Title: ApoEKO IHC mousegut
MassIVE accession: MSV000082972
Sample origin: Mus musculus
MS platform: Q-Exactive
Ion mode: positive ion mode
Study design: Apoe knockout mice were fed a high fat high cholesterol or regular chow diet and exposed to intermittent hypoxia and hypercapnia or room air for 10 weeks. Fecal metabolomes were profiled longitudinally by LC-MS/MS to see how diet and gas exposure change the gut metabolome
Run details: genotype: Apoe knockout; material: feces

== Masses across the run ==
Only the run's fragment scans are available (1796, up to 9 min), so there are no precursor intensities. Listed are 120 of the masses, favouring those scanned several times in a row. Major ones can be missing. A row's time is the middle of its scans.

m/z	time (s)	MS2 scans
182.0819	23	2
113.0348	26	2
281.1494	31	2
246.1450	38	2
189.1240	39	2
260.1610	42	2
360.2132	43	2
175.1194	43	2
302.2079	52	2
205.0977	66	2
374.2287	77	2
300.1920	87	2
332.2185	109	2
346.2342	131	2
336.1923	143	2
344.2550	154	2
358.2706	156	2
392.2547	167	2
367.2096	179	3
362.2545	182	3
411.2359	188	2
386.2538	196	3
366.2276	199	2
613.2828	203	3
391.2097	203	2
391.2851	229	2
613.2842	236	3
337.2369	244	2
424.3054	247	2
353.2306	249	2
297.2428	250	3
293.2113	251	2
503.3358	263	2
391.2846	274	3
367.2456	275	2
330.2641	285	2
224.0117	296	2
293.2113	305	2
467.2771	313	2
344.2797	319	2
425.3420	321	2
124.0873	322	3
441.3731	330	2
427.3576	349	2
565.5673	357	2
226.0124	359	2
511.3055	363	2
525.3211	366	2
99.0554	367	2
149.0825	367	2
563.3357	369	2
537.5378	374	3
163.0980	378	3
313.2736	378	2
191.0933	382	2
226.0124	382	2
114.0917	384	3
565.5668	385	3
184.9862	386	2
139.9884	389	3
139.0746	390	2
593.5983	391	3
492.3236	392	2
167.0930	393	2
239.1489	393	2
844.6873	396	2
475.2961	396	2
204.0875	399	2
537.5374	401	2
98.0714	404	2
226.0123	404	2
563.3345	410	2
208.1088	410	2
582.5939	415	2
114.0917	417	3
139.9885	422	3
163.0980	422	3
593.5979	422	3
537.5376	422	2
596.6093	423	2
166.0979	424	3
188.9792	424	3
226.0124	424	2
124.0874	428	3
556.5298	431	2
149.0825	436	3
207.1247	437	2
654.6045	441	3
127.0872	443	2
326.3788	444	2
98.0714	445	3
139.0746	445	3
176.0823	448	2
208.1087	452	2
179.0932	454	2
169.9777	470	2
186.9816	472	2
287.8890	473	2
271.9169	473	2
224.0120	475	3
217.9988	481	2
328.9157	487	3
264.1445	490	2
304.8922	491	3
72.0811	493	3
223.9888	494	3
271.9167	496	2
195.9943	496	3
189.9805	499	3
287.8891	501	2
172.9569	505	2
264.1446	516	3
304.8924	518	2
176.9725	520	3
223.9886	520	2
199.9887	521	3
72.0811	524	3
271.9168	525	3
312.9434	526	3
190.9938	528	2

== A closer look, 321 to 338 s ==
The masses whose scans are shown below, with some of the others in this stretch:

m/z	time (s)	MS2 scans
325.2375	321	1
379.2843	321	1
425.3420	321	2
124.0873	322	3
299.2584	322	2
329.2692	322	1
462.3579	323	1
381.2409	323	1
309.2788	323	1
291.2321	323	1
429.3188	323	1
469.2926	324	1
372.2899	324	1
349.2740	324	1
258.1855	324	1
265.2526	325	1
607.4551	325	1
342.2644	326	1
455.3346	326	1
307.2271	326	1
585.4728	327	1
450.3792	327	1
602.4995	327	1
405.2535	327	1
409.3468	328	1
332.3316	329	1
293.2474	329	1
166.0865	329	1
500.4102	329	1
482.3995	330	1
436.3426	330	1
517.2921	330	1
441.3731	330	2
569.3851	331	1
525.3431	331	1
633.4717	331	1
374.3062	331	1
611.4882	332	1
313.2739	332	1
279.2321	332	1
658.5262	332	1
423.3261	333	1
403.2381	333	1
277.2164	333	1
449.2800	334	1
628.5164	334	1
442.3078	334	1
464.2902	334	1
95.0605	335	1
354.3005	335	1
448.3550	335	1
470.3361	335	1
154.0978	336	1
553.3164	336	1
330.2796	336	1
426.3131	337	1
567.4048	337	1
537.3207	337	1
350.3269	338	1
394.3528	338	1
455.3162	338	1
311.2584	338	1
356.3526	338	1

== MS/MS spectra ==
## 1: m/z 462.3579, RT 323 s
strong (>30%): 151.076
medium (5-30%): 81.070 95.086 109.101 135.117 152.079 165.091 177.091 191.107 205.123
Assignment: Ion C28H48NO4+, likely [M+NH4]+ of C28H44O4; structure open. (p = 0.99).
Annotated peaks:
81.070: C6H9+
95.086: C7H11+
109.101: C8H13+
135.117: C10H15+
151.076: C9H11O2+
165.091: C10H13O2+
177.091: C11H13O2+
191.107: C12H15O2+
205.123: C13H17O2+

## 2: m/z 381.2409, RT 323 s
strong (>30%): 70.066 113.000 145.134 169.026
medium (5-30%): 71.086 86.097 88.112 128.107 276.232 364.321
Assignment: Fragments with one fitting formula: 145.134 C7H17N2O+, 128.107 C7H14NO+, 88.112 C5H14N+, 86.097 C5H12N+, 71.086 C5H11+, 70.066 C4H8N+. Often a marker: 86.097 (leucine or isoleucine immonium), 70.066 (proline immonium); isomers are possible.

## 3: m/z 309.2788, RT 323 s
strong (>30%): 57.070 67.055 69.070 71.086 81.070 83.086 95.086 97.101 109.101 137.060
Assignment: The ion is C20H37O2+. (p = 1.00).
Annotated peaks:
57.070: C4H9+
67.055: C5H7+
69.070: C5H9+
71.086: C5H11+
81.070: C6H9+
83.086: C6H11+
95.086: C7H11+
97.101: C7H13+
109.101: C8H13+

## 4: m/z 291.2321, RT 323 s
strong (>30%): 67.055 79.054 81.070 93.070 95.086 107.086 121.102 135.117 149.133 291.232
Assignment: The ion is C19H31O2+. (p = 1.00).
Annotated peaks:
67.055: C5H7+
79.054: C6H7+
81.070: C6H9+
93.070: C7H9+
95.086: C7H11+
107.086: C8H11+
121.102: C9H13+
135.117: C10H15+
149.133: C11H17+
291.232: C19H31O2+ precursor

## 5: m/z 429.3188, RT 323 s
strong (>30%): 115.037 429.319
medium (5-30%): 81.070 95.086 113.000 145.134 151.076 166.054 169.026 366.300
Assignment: Ion C22H46NaO6+, likely [M+Na]+ of C22H46O6; structure open. This scan alone may not settle the call. (p = 0.72).
Annotated peaks:
81.070: C6H9+
95.086: C7H11+
115.037: C3H8NaO3+
151.076: C9H11O2+
429.319: C22H46NaO6+ precursor

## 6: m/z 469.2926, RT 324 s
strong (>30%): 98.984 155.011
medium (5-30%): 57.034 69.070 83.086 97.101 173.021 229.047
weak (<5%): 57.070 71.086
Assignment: Lipid LPG O-16:1 (C22H45O8P, [M+H]+); chains and positions are not fixed. (p = 0.93).
Annotated peaks:
57.034: C3H5O+
57.070: C4H9+
69.070: C5H9+
83.086: C6H11+
97.101: C7H13+
98.984: H4O4P+
155.011: C3H8O5P+
173.021: C3H10O6P+
229.047: C6H14O7P+

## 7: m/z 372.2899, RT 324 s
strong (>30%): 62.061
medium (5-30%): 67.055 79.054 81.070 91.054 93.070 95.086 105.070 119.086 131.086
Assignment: NAE 22:6, C24H37NO2, [M+H]+; N-acylethanolamine by its class-specific fragments.
Annotated peaks:
62.061: C2H8NO+
67.055: C5H7+
79.054: C6H7+
81.070: C6H9+
91.054: C7H7+
93.070: C7H9+
95.086: C7H11+
105.070: C8H9+
119.086: C9H11+
131.086: C10H11+

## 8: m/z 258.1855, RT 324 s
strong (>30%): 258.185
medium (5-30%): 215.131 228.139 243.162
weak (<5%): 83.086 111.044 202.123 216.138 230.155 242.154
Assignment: The ion is C17H24NO+. (p = 0.99).
Annotated peaks:
83.086: C6H11+
202.123: C13H16NO+ loss of C4H8
215.131: C14H17NO+•
228.139: C15H18NO+ loss of C2H6
230.155: C15H20NO+ loss of C2H4
242.154: C16H20NO+ loss of CH4
243.162: C16H21NO+•
258.185: C17H24NO+ precursor

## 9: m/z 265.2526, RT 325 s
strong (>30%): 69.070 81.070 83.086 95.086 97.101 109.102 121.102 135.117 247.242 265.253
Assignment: The ion is C18H33O+. (p = 1.00).
Annotated peaks:
69.070: C5H9+
81.070: C6H9+
83.086: C6H11+
95.086: C7H11+
97.101: C7H13+
109.102: C8H13+
121.102: C9H13+
135.117: C10H15+
247.242: C18H31+ loss of H2O
265.253: C18H33O+ precursor

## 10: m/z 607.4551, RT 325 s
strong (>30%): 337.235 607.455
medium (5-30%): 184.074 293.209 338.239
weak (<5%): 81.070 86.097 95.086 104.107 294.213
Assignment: Best ion formula, uncertain: C34H64NaO7+.
Annotated peaks:
293.209: C16H30NaO3+
337.235: C18H34NaO4+
607.455: C34H64NaO7+ precursor

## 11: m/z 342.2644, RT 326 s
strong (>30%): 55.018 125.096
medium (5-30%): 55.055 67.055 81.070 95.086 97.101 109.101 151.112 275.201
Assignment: The ion is C19H36NO4+. (p = 1.00).
Annotated peaks:
55.018: C3H3O+
55.055: C4H7+
67.055: C5H7+
81.070: C6H9+
95.086: C7H11+
97.101: C7H13+
109.101: C8H13+
125.096: C8H13O+
151.112: C10H15O+
275.201: C18H27O2+

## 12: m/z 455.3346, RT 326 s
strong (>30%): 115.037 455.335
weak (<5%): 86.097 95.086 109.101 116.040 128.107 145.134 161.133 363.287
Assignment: Ion C24H48NaO6+, likely [M+Na]+ of C24H48O6; structure open. (p = 0.98).
Annotated peaks:
115.037: C3H8NaO3+
363.287: C21H40NaO3+ loss of C3H8O3
455.335: C24H48NaO6+ precursor

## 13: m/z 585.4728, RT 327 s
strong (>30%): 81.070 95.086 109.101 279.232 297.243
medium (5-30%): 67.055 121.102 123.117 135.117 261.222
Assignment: Best ion formula, uncertain: C34H65O7+.
Annotated peaks:
67.055: C5H7+
81.070: C6H9+
95.086: C7H11+
109.101: C8H13+
121.102: C9H13+
123.117: C9H15+
135.117: C10H15+
261.222: C18H29O+
279.232: C18H31O2+
297.243: C18H33O3+

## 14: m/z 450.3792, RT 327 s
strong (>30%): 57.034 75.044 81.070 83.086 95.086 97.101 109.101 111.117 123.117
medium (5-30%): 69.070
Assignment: Appears at about the same time as scan 12, and the two masses fit one molecule, C24H48O6, as [M+Na]+ there and [M+NH4]+ here. So this ion is probably C24H52NO6+.
Annotated peaks:
57.034: C3H5O+
69.070: C5H9+
75.044: C3H7O2+
81.070: C6H9+
83.086: C6H11+
95.086: C7H11+
97.101: C7H13+
109.101: C8H13+
111.117: C8H15+
123.117: C9H15+

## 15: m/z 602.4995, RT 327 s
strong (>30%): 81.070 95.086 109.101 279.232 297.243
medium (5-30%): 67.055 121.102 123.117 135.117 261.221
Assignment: The ion is C34H68NO7+. (p = 0.94).
Annotated peaks:
67.055: C5H7+
81.070: C6H9+
95.086: C7H11+
109.101: C8H13+
121.102: C9H13+
123.117: C9H15+
135.117: C10H15+
261.221: C18H29O+
279.232: C18H31O2+
297.243: C18H33O3+

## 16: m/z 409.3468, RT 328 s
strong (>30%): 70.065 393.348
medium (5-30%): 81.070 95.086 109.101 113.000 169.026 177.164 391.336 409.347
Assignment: Neutral losses: H2O to 391.336. Fragments with one fitting formula: 109.101 C8H13+, 95.086 C7H11+, 81.070 C6H9+, 70.065 C4H8N+. Often a marker: 70.065 (proline immonium); isomers are possible.

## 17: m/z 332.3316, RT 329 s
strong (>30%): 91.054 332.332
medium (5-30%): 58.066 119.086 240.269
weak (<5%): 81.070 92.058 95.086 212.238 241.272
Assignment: [M]+ of C23H42N: Benzyl-dimethyl-tetradecylammonium, CCCCCCCCCCCCCC[N+](C)(C)Cc1ccccc1, or an isomer much like it. (p = 0.95). Class: Benzene and substituted derivatives.
Annotated peaks:
58.066: C3H8N+
91.054: C7H7+
119.086: C9H11+
240.269: C16H34N+ loss of C7H8
332.332: C23H42N+ precursor

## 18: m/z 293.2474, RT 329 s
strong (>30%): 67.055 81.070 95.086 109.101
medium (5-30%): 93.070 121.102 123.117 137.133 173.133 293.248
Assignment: Tentatively the lipid FA 18:3 methyl ester (C19H32O2, [M+H]+). (p = 0.50).
Annotated peaks:
67.055: C5H7+
81.070: C6H9+
93.070: C7H9+
95.086: C7H11+
109.101: C8H13+
121.102: C9H13+
123.117: C9H15+
137.133: C10H17+
293.248: C19H33O2+ precursor

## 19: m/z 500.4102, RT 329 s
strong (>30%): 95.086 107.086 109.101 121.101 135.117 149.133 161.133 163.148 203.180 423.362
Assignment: Best ion formula, uncertain: C32H54NO3+. (p = 0.76).
Annotated peaks:
95.086: C7H11+
107.086: C8H11+
109.101: C8H13+
121.101: C9H13+
135.117: C10H15+
149.133: C11H17+
161.133: C12H17+
163.148: C12H19+
203.180: C15H23+
423.362: C30H47O+ loss of C2H7NO2

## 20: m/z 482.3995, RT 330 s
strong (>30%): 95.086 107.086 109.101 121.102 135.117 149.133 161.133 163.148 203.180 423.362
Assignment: Best ion formula, uncertain: C32H52NO2+. This ion alone may not settle the call. (p = 0.68).
Annotated peaks:
95.086: C7H11+
107.086: C8H11+
109.101: C8H13+
121.102: C9H13+
135.117: C10H15+
149.133: C11H17+
161.133: C12H17+
163.148: C12H19+
203.180: C15H23+
423.362: C30H47O+ loss of C2H5NO

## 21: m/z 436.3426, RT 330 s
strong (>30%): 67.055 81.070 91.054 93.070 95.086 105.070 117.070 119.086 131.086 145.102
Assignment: The ion is C26H46NO4+. (p = 0.99).
Annotated peaks:
67.055: C5H7+
81.070: C6H9+
91.054: C7H7+
93.070: C7H9+
95.086: C7H11+
105.070: C8H9+
117.070: C9H9+
119.086: C9H11+
131.086: C10H11+
145.102: C11H13+

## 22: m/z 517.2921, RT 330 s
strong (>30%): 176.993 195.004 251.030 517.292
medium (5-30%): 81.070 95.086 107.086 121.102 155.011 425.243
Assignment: Tentatively the lipid LPG O-18:2 (C24H47O8P, [M+Na]+). (p = 0.62).
Annotated peaks:
81.070: C6H9+
95.086: C7H11+
107.086: C8H11+
121.102: C9H13+
176.993: C3H7NaO5P+
195.004: C3H9NaO6P+
251.030: C6H13NaO7P+
425.243: C21H39NaO5P+ loss of C3H8O3
517.292: C24H47NaO8P+ precursor

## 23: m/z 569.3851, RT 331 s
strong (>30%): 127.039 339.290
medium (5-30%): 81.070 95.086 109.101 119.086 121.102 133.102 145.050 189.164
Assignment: Best ion formula, uncertain: C35H53O6+. (p = 0.74).
Annotated peaks:
81.070: C6H9+
95.086: C7H11+
109.101: C8H13+
119.086: C9H11+
121.102: C9H13+
127.039: C6H7O3+
133.102: C10H13+
145.050: C6H9O4+
189.164: C14H21+
339.290: C21H39O3+

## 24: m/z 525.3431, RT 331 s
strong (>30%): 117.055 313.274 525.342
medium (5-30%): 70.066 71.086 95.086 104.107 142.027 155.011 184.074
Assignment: Fragments with one fitting formula: 117.055 C5H9O3+, 104.107 C5H14NO+, 95.086 C7H11+, 71.086 C5H11+, 70.066 C4H8N+. Often a marker: 104.107 (choline), 70.066 (proline immonium); isomers are possible.

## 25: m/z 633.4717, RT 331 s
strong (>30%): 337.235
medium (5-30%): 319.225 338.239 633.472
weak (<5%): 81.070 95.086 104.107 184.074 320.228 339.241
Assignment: Ion C36H66NaO7+, likely [M+Na]+ of C36H66O7; structure open. (p = 0.71).
Annotated peaks:
319.225: C18H32NaO3+
337.235: C18H34NaO4+
633.472: C36H66NaO7+ precursor
Possible structures for C36H66O7 [M+Na]+ (probability):
CCCCCC=CCC(O)C(O)CCCCCCCC(=O)OC(CCCCCCCC(=O)O)C(O)CC=CCCCCC (in silico), p=0.06
CCCCCC=CCC(O)C(O)CCCCCCCC(=O)OC(CC=CCCCCC)C(O)CCCCCCCC(=O)O (in silico), p=0.03
CCCCCCC(O)CC=CCCCCCCC(O)C(=O)OC(CCCCCCC=CCC(O)CCCCCC)C(=O)O (in silico), p=0.03
not listed, p=0.88

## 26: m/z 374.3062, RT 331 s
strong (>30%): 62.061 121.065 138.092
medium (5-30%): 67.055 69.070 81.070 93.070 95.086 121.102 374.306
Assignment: Ion C24H40NO2+, likely [M+H]+ of C24H39NO2; structure open. (p = 0.89).
Annotated peaks:
62.061: C2H8NO+
67.055: C5H7+
69.070: C5H9+
81.070: C6H9+
93.070: C7H9+
95.086: C7H11+
121.065: C8H9O+
121.102: C9H13+
138.092: C8H12NO+
374.306: C24H40NO2+ precursor

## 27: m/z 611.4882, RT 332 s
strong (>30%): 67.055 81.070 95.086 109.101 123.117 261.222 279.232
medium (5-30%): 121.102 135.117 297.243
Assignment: Comes out with scan 25, and together they fit one molecule, C36H66O7, as [M+Na]+ there and [M+H]+ here. So this ion is probably C36H67O7+.
Annotated peaks:
67.055: C5H7+
81.070: C6H9+
95.086: C7H11+
109.101: C8H13+
121.102: C9H13+
123.117: C9H15+
135.117: C10H15+
261.222: C18H29O+
279.232: C18H31O2+
297.243: C18H33O3+
Possible structures for C36H68O8 [M+H-H2O]+ (probability):
CCCCCC=CCC(O)C(O)CCCCCCCC(=O)OC(CCCCCCCC(=O)O)C(O)CCCCCCCCO (in silico), p=0.07
CCCCCC=CCC(O)C(O)CCCCCCCC(=O)OC(CCCCCCCC(=O)O)C(O)CC(O)CCCCCC (in silico), p=0.06
not listed, p=0.87

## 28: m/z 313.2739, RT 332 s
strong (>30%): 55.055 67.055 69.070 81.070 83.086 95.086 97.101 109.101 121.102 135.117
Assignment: The ion is C19H37O3+. (p = 1.00).
Annotated peaks:
55.055: C4H7+
67.055: C5H7+
69.070: C5H9+
81.070: C6H9+
83.086: C6H11+
95.086: C7H11+
97.101: C7H13+
109.101: C8H13+
121.102: C9H13+
135.117: C10H15+

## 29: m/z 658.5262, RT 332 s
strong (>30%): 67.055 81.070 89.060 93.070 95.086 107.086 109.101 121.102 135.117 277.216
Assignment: Ion C37H72NO8+, likely [M+NH4]+ of C37H68O8; structure open. (p = 0.94).
Annotated peaks:
67.055: C5H7+
81.070: C6H9+
93.070: C7H9+
95.086: C7H11+
107.086: C8H11+
109.101: C8H13+
121.102: C9H13+
135.117: C10H15+
277.216: C18H29O2+

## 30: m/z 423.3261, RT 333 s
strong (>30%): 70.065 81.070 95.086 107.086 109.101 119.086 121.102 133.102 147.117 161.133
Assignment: Fragments with one fitting formula: 161.133 C12H17+, 147.117 C11H15+, 133.102 C10H13+, 121.102 C9H13+, 119.086 C9H11+, 109.101 C8H13+, 107.086 C8H11+, 95.086 C7H11+, 81.070 C6H9+, 70.065 C4H8N+. Often a marker: 70.065 (proline immonium); isomers are possible.

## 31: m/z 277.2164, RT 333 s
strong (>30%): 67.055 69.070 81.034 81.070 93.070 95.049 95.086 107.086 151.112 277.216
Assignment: The ion is C18H29O2+. (p = 1.00).
Annotated peaks:
67.055: C5H7+
69.070: C5H9+
81.034: C5H5O+
81.070: C6H9+
93.070: C7H9+
95.049: C6H7O+
95.086: C7H11+
107.086: C8H11+
151.112: C10H15O+
277.216: C18H29O2+ precursor

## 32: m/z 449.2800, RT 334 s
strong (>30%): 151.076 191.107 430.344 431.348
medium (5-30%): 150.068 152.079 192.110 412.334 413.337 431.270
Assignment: Best ion formula, uncertain: C28H37N2O3+. This scan alone may not settle the call. (p = 0.76).
Annotated peaks:
150.068: C9H10O2+•
151.076: C9H11O2+
191.107: C12H15O2+
431.270: C28H35N2O2+ loss of H2O

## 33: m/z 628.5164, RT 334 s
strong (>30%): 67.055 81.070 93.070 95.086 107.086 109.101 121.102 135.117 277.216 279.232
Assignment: Appears at about the same time as scan 25, and the two masses fit one molecule, C36H66O7, as [M+Na]+ there and [M+NH4]+ here. The ion is then C36H70NO7+.
Annotated peaks:
67.055: C5H7+
81.070: C6H9+
93.070: C7H9+
95.086: C7H11+
107.086: C8H11+
109.101: C8H13+
121.102: C9H13+
135.117: C10H15+
277.216: C18H29O2+
279.232: C18H31O2+

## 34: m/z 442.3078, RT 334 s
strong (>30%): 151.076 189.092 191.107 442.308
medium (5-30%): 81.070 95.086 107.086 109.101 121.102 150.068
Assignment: Formula candidates: C26H40N3O3+ 0.77. If right, neutral C26H39N3O3, [M+H]+. Assuming C26H40N3O3+: assigned ions: 191.107 C12H15O2+, 189.092 C12H13O2+, 151.076 C9H11O2+, 121.102 C9H13+, 109.101 C8H13+, 107.086 C8H11+, 95.086 C7H11+, 81.070 C6H9+.

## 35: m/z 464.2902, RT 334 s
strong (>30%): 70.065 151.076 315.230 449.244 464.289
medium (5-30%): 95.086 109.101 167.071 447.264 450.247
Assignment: Neutral losses: NH3 to 447.264. Fragments with one fitting formula: 109.101 C8H13+, 95.086 C7H11+, 70.065 C4H8N+. Often a marker: 70.065 (proline immonium); isomers are possible.

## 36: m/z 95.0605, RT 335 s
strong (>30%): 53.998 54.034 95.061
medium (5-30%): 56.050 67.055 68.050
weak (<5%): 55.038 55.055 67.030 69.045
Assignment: The ion is C5H7N2+. Possibly formed in the source. (p = 1.00).
Annotated peaks:
54.034: C3H4N+ loss of C2H3N
56.050: C3H6N+ loss of C2HN
68.050: C4H6N+ loss of HCN
95.061: C5H7N2+ precursor

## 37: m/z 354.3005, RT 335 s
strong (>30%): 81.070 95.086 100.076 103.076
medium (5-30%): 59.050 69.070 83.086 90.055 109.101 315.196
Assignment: The ion is C21H40NO3+. (p = 1.00).
Annotated peaks:
59.050: C3H7O+
69.070: C5H9+
81.070: C6H9+
83.086: C6H11+
95.086: C7H11+
103.076: C5H11O2+
109.101: C8H13+

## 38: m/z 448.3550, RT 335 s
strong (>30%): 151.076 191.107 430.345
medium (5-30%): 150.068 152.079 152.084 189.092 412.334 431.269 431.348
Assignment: Neutral losses: H2O to 430.345, 2 H2O to 412.334. Formula candidates: C24H51NO4P+ 0.35; C26H46N3O3+ 0.12.

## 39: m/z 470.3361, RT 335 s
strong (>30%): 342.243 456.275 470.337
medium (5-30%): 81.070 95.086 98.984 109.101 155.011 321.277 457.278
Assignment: Fragments with one fitting formula: 109.101 C8H13+, 95.086 C7H11+, 81.070 C6H9+.

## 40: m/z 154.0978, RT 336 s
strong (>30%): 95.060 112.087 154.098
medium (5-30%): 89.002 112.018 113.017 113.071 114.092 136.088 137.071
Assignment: [M+H]+ of C7H11N3O; best candidate, uncertain: N-Acetylhistamine, CC(=O)NCCc1c[nH]cn1. (p = 0.54).
Annotated peaks:
95.060: C5H7N2+ loss of C2H5NO
112.087: C5H10N3+ loss of C2H2O
113.071: C5H9N2O+ loss of C2H3N
114.092: C6H12NO+ loss of CN2
136.088: C7H10N3+ loss of H2O
137.071: C7H9N2O+ loss of NH3
154.098: C7H12N3O+ precursor
Possible structures for C7H11N3O [M+H]+ (probability):
N-Acetylhistamine, CC(=O)NCCc1c[nH]cn1, p=0.54
not listed, p=0.46

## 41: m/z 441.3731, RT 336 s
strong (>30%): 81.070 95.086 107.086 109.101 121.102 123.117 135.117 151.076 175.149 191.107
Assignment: Fragments with one fitting formula: 135.117 C10H15+, 123.117 C9H15+, 121.102 C9H13+, 109.101 C8H13+, 107.086 C8H11+, 95.086 C7H11+, 81.070 C6H9+.

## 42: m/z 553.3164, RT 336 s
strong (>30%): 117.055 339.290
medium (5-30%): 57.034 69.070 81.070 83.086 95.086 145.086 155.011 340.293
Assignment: Ion C26H50O10P+, likely [M+H]+ of C26H49O10P; structure open. (p = 0.83).
Annotated peaks:
57.034: C3H5O+
69.070: C5H9+
81.070: C6H9+
83.086: C6H11+
95.086: C7H11+
117.055: C5H9O3+
145.086: C7H13O3+
155.011: C3H8O5P+
339.290: C21H39O3+

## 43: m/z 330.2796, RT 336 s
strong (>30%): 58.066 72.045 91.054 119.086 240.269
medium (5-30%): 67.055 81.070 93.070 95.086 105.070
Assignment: The ion is C22H36NO+. (p = 0.99).
Annotated peaks:
58.066: C3H8N+
67.055: C5H7+
72.045: C3H6NO+
81.070: C6H9+
91.054: C7H7+
93.070: C7H9+
95.086: C7H11+
105.070: C8H9+
119.086: C9H11+

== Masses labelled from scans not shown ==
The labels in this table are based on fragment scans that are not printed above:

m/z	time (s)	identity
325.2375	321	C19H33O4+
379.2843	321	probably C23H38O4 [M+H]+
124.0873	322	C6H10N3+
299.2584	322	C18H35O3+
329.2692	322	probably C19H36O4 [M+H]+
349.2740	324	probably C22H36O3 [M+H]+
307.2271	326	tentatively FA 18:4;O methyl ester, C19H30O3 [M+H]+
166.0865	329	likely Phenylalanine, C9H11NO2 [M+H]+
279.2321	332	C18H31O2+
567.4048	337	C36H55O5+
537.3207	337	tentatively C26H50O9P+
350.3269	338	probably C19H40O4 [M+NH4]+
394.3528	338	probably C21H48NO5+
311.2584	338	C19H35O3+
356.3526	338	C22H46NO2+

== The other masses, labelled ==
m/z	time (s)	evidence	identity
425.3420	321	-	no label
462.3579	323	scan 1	probably C28H44O4 [M+NH4]+
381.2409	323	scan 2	no label
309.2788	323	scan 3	C20H37O2+
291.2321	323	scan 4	C19H31O2+
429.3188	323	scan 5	probably C22H46O6 [M+Na]+
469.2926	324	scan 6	LPG O-16:1, C22H45O8P [M+H]+
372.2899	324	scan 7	NAE 22:6, C24H37NO2 [M+H]+
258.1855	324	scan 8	C17H24NO+
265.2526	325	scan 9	C18H33O+
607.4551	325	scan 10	tentatively C34H64NaO7+
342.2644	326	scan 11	C19H36NO4+
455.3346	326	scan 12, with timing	probably [M+Na]+ of the molecule that gives 450.3792 (C24H48O6)
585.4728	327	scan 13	tentatively C34H65O7+
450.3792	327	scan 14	probably C24H48O6 [M+NH4]+
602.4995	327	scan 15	C34H68NO7+
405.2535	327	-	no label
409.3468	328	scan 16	no label
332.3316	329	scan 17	Benzyl-dimethyl-tetradecylammonium or an isomer, C23H42N [M]+, usually a lab contaminant
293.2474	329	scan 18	tentatively FA 18:3 methyl ester, C19H32O2 [M+H]+
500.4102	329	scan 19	tentatively C32H54NO3+
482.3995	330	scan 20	tentatively C32H52NO2+
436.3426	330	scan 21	C26H46NO4+
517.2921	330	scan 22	tentatively LPG O-18:2, C24H47O8P [M+Na]+
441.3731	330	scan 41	no label
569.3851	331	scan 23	tentatively C35H53O6+
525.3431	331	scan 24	no label
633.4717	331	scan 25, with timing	probably [M+Na]+ of the molecule that gives 628.5164 (C36H66O7)
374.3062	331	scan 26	probably C24H39NO2 [M+H]+
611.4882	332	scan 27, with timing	probably [M+H]+ of the molecule that gives 628.5164 (C36H66O7)
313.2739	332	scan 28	C19H37O3+
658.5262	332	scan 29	probably C37H68O8 [M+NH4]+
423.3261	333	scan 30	no label
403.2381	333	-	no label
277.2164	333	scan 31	C18H29O2+
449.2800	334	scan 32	tentatively C28H37N2O3+
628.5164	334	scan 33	probably C36H66O7 [M+NH4]+
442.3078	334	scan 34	no label
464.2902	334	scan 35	no label
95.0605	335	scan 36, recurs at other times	C5H7N2+ (perhaps background, or a peak's tail)
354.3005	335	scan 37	C21H40NO3+
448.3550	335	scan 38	no label
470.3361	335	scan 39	no label
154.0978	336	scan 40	tentatively N-Acetylhistamine, C7H11N3O [M+H]+
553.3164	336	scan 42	probably C26H49O10P [M+H]+
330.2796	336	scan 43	C22H36NO+
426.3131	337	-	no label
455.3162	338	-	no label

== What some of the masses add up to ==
- At 327 s, 2 masses probably come from one molecule, C24H48O6: 450.3792 [M+NH4]+ and 455.3346 [M+Na]+.
- At 334 s, 3 masses probably come from one molecule, C36H66O7: 628.5164 [M+NH4]+, 611.4882 [M+H]+ and 633.4717 [M+Na]+.